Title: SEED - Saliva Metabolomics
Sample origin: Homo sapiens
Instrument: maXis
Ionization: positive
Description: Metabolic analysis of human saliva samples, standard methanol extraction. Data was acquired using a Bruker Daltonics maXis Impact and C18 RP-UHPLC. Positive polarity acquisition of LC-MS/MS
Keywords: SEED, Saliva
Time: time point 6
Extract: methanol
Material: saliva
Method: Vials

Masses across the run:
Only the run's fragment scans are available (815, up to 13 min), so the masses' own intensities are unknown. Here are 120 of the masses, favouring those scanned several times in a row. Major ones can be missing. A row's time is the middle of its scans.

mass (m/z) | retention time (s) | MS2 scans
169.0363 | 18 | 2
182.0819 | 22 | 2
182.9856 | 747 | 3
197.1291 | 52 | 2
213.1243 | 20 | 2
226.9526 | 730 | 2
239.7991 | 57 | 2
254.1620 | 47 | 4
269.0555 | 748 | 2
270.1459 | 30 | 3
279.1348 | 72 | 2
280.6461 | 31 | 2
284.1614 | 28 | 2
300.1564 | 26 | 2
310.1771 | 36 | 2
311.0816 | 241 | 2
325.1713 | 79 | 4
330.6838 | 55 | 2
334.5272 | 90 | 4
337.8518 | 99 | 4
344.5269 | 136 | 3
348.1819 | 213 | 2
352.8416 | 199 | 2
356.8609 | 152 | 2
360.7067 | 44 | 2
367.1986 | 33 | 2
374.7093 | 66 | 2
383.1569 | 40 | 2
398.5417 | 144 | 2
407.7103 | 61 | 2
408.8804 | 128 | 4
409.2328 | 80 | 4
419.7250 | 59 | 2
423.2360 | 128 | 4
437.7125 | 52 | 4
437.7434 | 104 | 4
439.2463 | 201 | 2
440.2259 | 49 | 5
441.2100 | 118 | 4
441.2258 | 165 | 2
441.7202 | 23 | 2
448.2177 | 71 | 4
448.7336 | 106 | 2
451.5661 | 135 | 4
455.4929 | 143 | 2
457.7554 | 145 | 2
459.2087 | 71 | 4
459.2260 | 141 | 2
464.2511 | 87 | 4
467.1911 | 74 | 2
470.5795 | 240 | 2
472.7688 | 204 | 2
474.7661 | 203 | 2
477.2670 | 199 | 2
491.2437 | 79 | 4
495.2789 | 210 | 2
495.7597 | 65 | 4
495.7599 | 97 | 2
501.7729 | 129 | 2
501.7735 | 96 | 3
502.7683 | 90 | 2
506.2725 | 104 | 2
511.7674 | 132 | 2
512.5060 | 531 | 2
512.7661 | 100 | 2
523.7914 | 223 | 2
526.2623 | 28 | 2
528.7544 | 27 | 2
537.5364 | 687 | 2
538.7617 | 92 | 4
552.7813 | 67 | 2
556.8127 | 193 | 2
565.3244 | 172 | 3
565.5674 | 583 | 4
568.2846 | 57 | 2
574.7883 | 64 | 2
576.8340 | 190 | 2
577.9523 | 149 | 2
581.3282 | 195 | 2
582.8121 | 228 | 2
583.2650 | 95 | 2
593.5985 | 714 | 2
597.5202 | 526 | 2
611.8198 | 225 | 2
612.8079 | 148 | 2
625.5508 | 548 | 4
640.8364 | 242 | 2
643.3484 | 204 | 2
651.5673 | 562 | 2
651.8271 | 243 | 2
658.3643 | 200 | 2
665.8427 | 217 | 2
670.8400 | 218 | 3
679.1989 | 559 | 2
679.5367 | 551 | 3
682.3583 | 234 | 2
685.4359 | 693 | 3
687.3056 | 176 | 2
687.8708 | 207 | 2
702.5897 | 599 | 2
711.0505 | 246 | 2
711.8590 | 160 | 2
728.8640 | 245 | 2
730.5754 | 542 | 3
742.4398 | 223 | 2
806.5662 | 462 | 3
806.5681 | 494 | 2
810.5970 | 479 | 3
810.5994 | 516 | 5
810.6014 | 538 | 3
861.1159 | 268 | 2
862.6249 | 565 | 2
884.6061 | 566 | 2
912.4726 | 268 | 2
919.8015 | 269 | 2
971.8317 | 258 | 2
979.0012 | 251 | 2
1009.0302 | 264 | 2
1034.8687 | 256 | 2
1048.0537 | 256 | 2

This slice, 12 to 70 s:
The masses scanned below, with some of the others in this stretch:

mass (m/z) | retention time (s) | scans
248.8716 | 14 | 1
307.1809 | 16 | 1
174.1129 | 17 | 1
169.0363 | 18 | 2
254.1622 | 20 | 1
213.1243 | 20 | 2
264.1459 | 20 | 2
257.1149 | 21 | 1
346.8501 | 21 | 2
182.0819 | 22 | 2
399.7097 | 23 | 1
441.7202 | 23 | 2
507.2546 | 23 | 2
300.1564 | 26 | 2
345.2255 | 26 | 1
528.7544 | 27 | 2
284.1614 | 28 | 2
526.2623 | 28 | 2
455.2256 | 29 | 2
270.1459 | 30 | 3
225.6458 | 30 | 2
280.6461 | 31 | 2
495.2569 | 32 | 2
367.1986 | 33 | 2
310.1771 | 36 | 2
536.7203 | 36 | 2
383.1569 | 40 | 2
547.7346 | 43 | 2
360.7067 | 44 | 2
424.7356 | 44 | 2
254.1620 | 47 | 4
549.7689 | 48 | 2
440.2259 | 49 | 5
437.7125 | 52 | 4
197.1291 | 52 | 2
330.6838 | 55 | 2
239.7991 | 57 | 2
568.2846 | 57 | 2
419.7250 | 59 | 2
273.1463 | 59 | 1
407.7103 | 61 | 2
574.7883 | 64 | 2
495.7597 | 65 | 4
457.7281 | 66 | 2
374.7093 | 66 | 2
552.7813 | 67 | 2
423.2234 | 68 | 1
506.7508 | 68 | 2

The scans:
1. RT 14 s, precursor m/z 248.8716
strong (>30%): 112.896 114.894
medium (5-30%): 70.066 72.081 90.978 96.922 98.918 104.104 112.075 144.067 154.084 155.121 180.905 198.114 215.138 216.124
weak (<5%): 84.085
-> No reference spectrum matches. No formula scored well.

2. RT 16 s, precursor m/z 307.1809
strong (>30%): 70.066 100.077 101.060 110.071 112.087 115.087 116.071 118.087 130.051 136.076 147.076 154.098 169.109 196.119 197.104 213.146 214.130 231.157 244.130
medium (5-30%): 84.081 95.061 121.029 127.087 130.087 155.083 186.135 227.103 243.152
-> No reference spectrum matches. No formula scored well. Fragments with one fitting formula: 147.076 C5H11N2O3+, 130.087 C6H12NO2+, 130.051 C5H8NO3+, 127.087 C6H11N2O+, 118.087 C5H12NO2+, 116.071 C5H10NO2+, 115.087 C5H11N2O+, 112.087 C5H10N3+, 100.077 C5H10NO+, 95.061 C5H7N2+, 84.081 C5H10N+, 70.066 C4H8N+.

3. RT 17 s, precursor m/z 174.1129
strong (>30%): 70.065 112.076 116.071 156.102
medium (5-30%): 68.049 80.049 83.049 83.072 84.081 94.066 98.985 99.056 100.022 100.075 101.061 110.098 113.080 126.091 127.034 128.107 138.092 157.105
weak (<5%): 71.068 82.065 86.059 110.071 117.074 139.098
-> C8H16NO3+; most likely C8H15NO3 as [M+H]+. No structure assigned.
Chance of each structure for C8H15NO3 [M+H]+: 1-(1-hydroxypropyl)pyrrolidine-2-carboxylic acid, CCC(O)N1CCCC1C(=O)O (39%); CC(=O)CC(C)NC(C)C(=O)O (30%); 1-(1-hydroxypropan-2-yl)pyrrolidine-2-carboxylic acid, CC(CO)N1CCCC1C(=O)O (4%); other (27%)
Peak formulas, by exact mass: 68.049: C4H6N+; 70.065: C4H8N+; 83.049: C5H7O+ loss of C3H9NO2; 84.081: C5H10N+ loss of C3H6O3; 94.066: C6H8N+; 100.075: C5H10NO+ loss of C3H6O2; 112.076: C6H10NO+ loss of C2H6O2; 116.071: C5H10NO2+ loss of C3H6O; 126.091: C7H12NO+ loss of CH4O2; 128.107: C7H14NO+ loss of CH2O2; 138.092: C8H12NO+ loss of 2 H2O; 156.102: C8H14NO2+ loss of H2O

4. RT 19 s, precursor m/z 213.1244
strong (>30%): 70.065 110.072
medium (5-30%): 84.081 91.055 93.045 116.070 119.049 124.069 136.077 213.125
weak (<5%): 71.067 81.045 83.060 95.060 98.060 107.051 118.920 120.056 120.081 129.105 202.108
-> [M+H]+ of C10H16N2O3; a weak lead is Pro-Pro, O=C(O)C1CCCN1C(=O)C1CCCN1 or something close to it. Class: Carboxylic acids and derivatives.
Peak formulas, by exact mass: 70.065: C4H8N+; 84.081: C5H10N+; 91.055: C7H7+; 93.045: C5H5N2+; 98.060: C5H8NO+; 116.070: C5H10NO2+ loss of C5H7NO; 119.049: C8H7O+; 136.077: C8H10NO+ loss of C2H7NO2; 213.125: precursor

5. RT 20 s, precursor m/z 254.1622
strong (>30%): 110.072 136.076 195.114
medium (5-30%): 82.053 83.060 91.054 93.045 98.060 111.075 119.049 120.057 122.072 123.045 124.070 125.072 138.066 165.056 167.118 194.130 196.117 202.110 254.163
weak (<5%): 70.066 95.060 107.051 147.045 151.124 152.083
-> C11H20N5O2+; most likely C11H19N5O2 as [M+H]+. No structure assigned. This scan alone may not settle the call.
Chance of each structure for C11H19N5O2 [M+H]+: Verpacamide A, NC(N)=NCCCC1NC(=O)C2CCCN2C1=O (26%); other (74%)
Peak formulas, by exact mass: 70.066: C4H8N+; 83.060: C4H7N2+; 91.054: C7H7+; 93.045: C5H5N2+; 95.060: C5H7N2+; 98.060: C5H8NO+; 110.072: C5H8N3+; 119.049: C8H7O+; 120.057: C6H6N3+; 122.072: C6H8N3+; 123.045: C7H7O2+; 125.072: C6H9N2O+; 136.076: C8H10NO+; 138.066: C6H8N3O+; 151.124: C9H15N2+; 152.083: C7H10N3O+; 167.118: C9H15N2O+ loss of C2H5N3O; 194.130: C10H16N3O+ loss of CH4N2O; 202.110: C10H12N5+; 254.163: precursor

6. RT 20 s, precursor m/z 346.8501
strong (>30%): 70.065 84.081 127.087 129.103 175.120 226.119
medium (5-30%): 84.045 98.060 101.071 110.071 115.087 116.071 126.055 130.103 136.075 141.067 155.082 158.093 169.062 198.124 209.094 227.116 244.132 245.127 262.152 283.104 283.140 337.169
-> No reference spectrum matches. No formula scored well. Fragments with one fitting formula: 127.087 C6H11N2O+, 126.055 C6H8NO2+, 116.071 C5H10NO2+, 115.087 C5H11N2O+, 110.071 C5H8N3+, 101.071 C4H9N2O+, 84.081 C5H10N+, 84.045 C4H6NO+, 70.065 C4H8N+.

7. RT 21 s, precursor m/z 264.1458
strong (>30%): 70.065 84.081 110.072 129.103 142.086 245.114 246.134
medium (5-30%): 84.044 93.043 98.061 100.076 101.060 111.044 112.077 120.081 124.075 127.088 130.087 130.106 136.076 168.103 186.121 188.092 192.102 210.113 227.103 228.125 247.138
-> Best ion formula, uncertain: C12H18N5O2+. This scan alone may not settle the call.
Peak formulas, by exact mass: 70.065: C4H8N+; 84.044: C4H6NO+; 84.081: C5H10N+; 98.061: C5H8NO+; 100.076: C5H10NO+; 101.060: C5H9O2+; 110.072: C5H8N3+; 111.044: C6H7O2+; 120.081: C8H10N+; 124.075: C7H10NO+; 127.088: C6H11N2O+; 129.103: C6H13N2O+; 130.087: C6H12NO2+; 136.076: C8H10NO+; 142.086: C7H12NO2+; 168.103: C9H14NO2+ loss of C3H4N4; 228.125: C12H14N5+ loss of 2 H2O

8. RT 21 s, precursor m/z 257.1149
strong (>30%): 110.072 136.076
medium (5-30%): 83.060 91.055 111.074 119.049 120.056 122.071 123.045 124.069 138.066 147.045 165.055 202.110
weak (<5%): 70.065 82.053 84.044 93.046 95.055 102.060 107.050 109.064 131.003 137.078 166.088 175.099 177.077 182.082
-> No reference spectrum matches. Formula candidates: C12H13N6O+ 0.12. Fragments with one fitting formula: 138.066 C6H8N3O+, 123.045 C7H7O2+, 122.071 C6H8N3+, 120.056 C6H6N3+, 110.072 C5H8N3+, 91.055 C7H7+, 83.060 C4H7N2+.

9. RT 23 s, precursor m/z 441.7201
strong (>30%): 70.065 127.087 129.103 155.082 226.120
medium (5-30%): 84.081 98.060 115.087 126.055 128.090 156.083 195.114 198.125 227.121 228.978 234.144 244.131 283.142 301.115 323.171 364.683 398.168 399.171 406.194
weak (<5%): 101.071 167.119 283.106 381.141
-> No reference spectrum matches. No formula scored well. Fragments with one fitting formula: 129.103 C6H13N2O+, 127.087 C6H11N2O+, 115.087 C5H11N2O+, 84.081 C5H10N+, 70.065 C4H8N+.

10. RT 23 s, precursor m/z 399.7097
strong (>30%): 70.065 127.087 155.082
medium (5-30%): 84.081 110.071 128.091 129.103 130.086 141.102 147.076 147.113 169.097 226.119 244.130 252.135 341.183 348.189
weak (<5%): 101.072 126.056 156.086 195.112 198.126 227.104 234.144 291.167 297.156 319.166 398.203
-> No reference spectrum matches. No formula scored well. Fragments with one fitting formula: 147.113 C6H15N2O2+, 127.087 C6H11N2O+, 110.071 C5H8N3+, 84.081 C5H10N+, 70.065 C4H8N+.

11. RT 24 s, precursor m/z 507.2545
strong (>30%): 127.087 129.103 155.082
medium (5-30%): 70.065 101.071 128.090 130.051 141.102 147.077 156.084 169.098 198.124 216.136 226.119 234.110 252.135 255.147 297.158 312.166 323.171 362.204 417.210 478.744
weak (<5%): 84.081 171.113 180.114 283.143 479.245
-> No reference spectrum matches. No formula scored well. Fragments with one fitting formula: 130.051 C5H8NO3+, 129.103 C6H13N2O+, 127.087 C6H11N2O+, 101.071 C4H9N2O+, 70.065 C4H8N+.

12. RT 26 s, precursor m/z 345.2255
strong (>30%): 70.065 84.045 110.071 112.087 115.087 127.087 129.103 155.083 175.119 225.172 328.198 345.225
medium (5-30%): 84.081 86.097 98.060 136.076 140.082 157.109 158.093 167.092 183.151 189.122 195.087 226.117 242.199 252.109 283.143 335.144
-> C14H29N6O4+; most likely C14H28N6O4 as [M+H]+. No structure assigned.
Chance of each structure for C14H28N6O4 [M+H]+: Arg-Ile-Gly, CCC(C)C(NC(=O)C(N)CCCN=C(N)N)C(=O)NCC(=O)O (7%); Arg-Leu-Gly, CC(C)CC(NC(=O)C(N)CCCN=C(N)N)C(=O)NCC(=O)O (5%); other (88%)
Peak formulas, by exact mass: 70.065: C4H8N+; 84.045: C4H6NO+; 84.081: C5H10N+; 86.097: C5H12N+; 98.060: C5H8NO+; 110.071: C5H8N3+; 112.087: C5H10N3+; 115.087: C5H11N2O+; 127.087: C6H11N2O+; 129.103: C6H13N2O+; 136.076: C8H10NO+; 140.082: C6H10N3O+; 157.109: C6H13N4O+; 158.093: C6H12N3O2+; 167.092: C7H11N4O+; 175.119: C6H15N4O2+; 225.172: C11H21N4O+; 226.117: C8H14N6O2+•; 242.199: C11H24N5O+; 328.198: C14H26N5O4+ loss of NH3; 345.225: precursor

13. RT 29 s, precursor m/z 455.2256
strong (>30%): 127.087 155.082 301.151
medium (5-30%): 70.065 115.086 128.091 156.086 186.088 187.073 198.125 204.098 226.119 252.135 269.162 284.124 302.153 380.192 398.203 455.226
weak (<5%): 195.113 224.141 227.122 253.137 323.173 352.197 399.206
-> C19H31N6O7+; most likely C19H30N6O7 as [M+H]+. No structure assigned. Class: Polypeptides.
Chance of each structure for C19H30N6O7 [M+H]+: NCC(=O)N1CCCC1C(=O)N1CCCC1C(=O)NC(CCC(N)=O)C(=O)NCC(=O)O (in silico) (21%); other (79%)
Peak formulas, by exact mass: 70.065: C4H8N+; 115.086: C5H11N2O+; 127.087: C6H11N2O+; 186.088: C7H12N3O3+; 198.125: C9H16N3O2+; 204.098: C7H14N3O4+; 226.119: C10H16N3O3+; 252.135: C12H18N3O3+; 269.162: C12H21N4O3+; 284.124: C12H18N3O5+; 301.151: C12H21N4O5+; 380.192: C17H26N5O5+ loss of C2H5NO2; 455.226: precursor

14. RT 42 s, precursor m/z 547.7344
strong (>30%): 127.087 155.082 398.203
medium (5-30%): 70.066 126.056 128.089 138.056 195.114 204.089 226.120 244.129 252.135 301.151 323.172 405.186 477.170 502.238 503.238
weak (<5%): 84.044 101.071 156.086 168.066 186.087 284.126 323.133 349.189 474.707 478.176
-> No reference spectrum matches. No formula scored well. Fragments with one fitting formula: 138.056 C7H8NO2+, 127.087 C6H11N2O+, 126.056 C6H8NO2+, 70.066 C4H8N+.

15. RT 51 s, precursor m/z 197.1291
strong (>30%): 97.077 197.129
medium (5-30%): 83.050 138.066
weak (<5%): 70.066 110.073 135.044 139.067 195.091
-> Ion formula C10H17N2O2+; adduct and structure open.
Peak formulas, by exact mass: 83.050: C5H7O+; 97.077: C5H9N2+; 197.129: precursor

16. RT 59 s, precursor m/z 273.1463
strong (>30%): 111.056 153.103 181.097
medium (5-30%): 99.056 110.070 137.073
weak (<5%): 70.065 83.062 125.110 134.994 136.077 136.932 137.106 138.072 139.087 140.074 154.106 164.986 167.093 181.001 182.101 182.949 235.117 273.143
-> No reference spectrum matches. Formula candidates: C13H17N6O+ 0.20. Fragments with one fitting formula: 153.103 C8H13N2O+, 111.056 C5H7N2O+, 99.056 C4H7N2O+.

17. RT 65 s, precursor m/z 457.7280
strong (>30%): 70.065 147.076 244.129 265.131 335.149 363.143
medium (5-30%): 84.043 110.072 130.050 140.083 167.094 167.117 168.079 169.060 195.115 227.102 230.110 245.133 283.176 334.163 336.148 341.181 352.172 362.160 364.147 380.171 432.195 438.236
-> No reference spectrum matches. No formula scored well. Fragments with one fitting formula: 130.050 C5H8NO3+, 70.065 C4H8N+.

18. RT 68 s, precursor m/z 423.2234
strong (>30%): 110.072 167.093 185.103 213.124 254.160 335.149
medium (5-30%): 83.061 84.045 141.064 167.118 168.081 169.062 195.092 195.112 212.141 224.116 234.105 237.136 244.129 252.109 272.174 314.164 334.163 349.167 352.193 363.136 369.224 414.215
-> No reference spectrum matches. No formula scored well. Fragments with one fitting formula: 84.045 C4H6NO+, 83.061 C4H7N2+.

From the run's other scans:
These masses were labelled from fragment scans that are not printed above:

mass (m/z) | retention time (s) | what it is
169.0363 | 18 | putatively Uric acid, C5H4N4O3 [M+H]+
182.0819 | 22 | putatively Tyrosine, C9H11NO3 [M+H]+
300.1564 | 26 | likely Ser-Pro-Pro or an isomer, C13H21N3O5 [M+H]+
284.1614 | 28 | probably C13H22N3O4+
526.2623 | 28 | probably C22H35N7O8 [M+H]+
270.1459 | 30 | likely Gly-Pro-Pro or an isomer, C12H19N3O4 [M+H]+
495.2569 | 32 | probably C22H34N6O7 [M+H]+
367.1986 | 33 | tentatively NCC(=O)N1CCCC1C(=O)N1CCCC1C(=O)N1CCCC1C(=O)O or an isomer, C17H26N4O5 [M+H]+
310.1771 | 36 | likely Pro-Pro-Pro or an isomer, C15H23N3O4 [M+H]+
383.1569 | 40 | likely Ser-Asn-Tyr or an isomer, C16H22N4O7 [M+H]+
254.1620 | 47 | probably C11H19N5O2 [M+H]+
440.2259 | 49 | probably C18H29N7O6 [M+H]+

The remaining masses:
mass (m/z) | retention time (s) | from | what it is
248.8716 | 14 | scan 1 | no label
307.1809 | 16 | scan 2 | no label
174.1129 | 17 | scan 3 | probably C8H15NO3 [M+H]+
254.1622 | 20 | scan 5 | probably C11H19N5O2 [M+H]+
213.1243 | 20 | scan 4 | tentatively Pro-Pro or an isomer, C10H16N2O3 [M+H]+
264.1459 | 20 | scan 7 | tentatively C12H18N5O2+
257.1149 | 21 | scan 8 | no label
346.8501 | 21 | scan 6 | no label
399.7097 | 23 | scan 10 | no label
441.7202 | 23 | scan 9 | no label
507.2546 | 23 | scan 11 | no label
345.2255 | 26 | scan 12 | probably C14H28N6O4 [M+H]+
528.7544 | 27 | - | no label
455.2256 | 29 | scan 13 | probably C19H30N6O7 [M+H]+
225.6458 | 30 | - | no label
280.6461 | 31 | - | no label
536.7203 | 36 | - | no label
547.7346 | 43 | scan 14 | no label
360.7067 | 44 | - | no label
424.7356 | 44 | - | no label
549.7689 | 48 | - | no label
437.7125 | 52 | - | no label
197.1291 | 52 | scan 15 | C10H17N2O2+
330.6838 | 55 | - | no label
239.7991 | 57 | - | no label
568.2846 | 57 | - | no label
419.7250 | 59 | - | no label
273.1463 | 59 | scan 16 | no label
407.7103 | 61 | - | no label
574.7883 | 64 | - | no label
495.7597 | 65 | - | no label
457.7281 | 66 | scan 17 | no label
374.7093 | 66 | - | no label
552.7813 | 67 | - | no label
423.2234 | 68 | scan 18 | no label
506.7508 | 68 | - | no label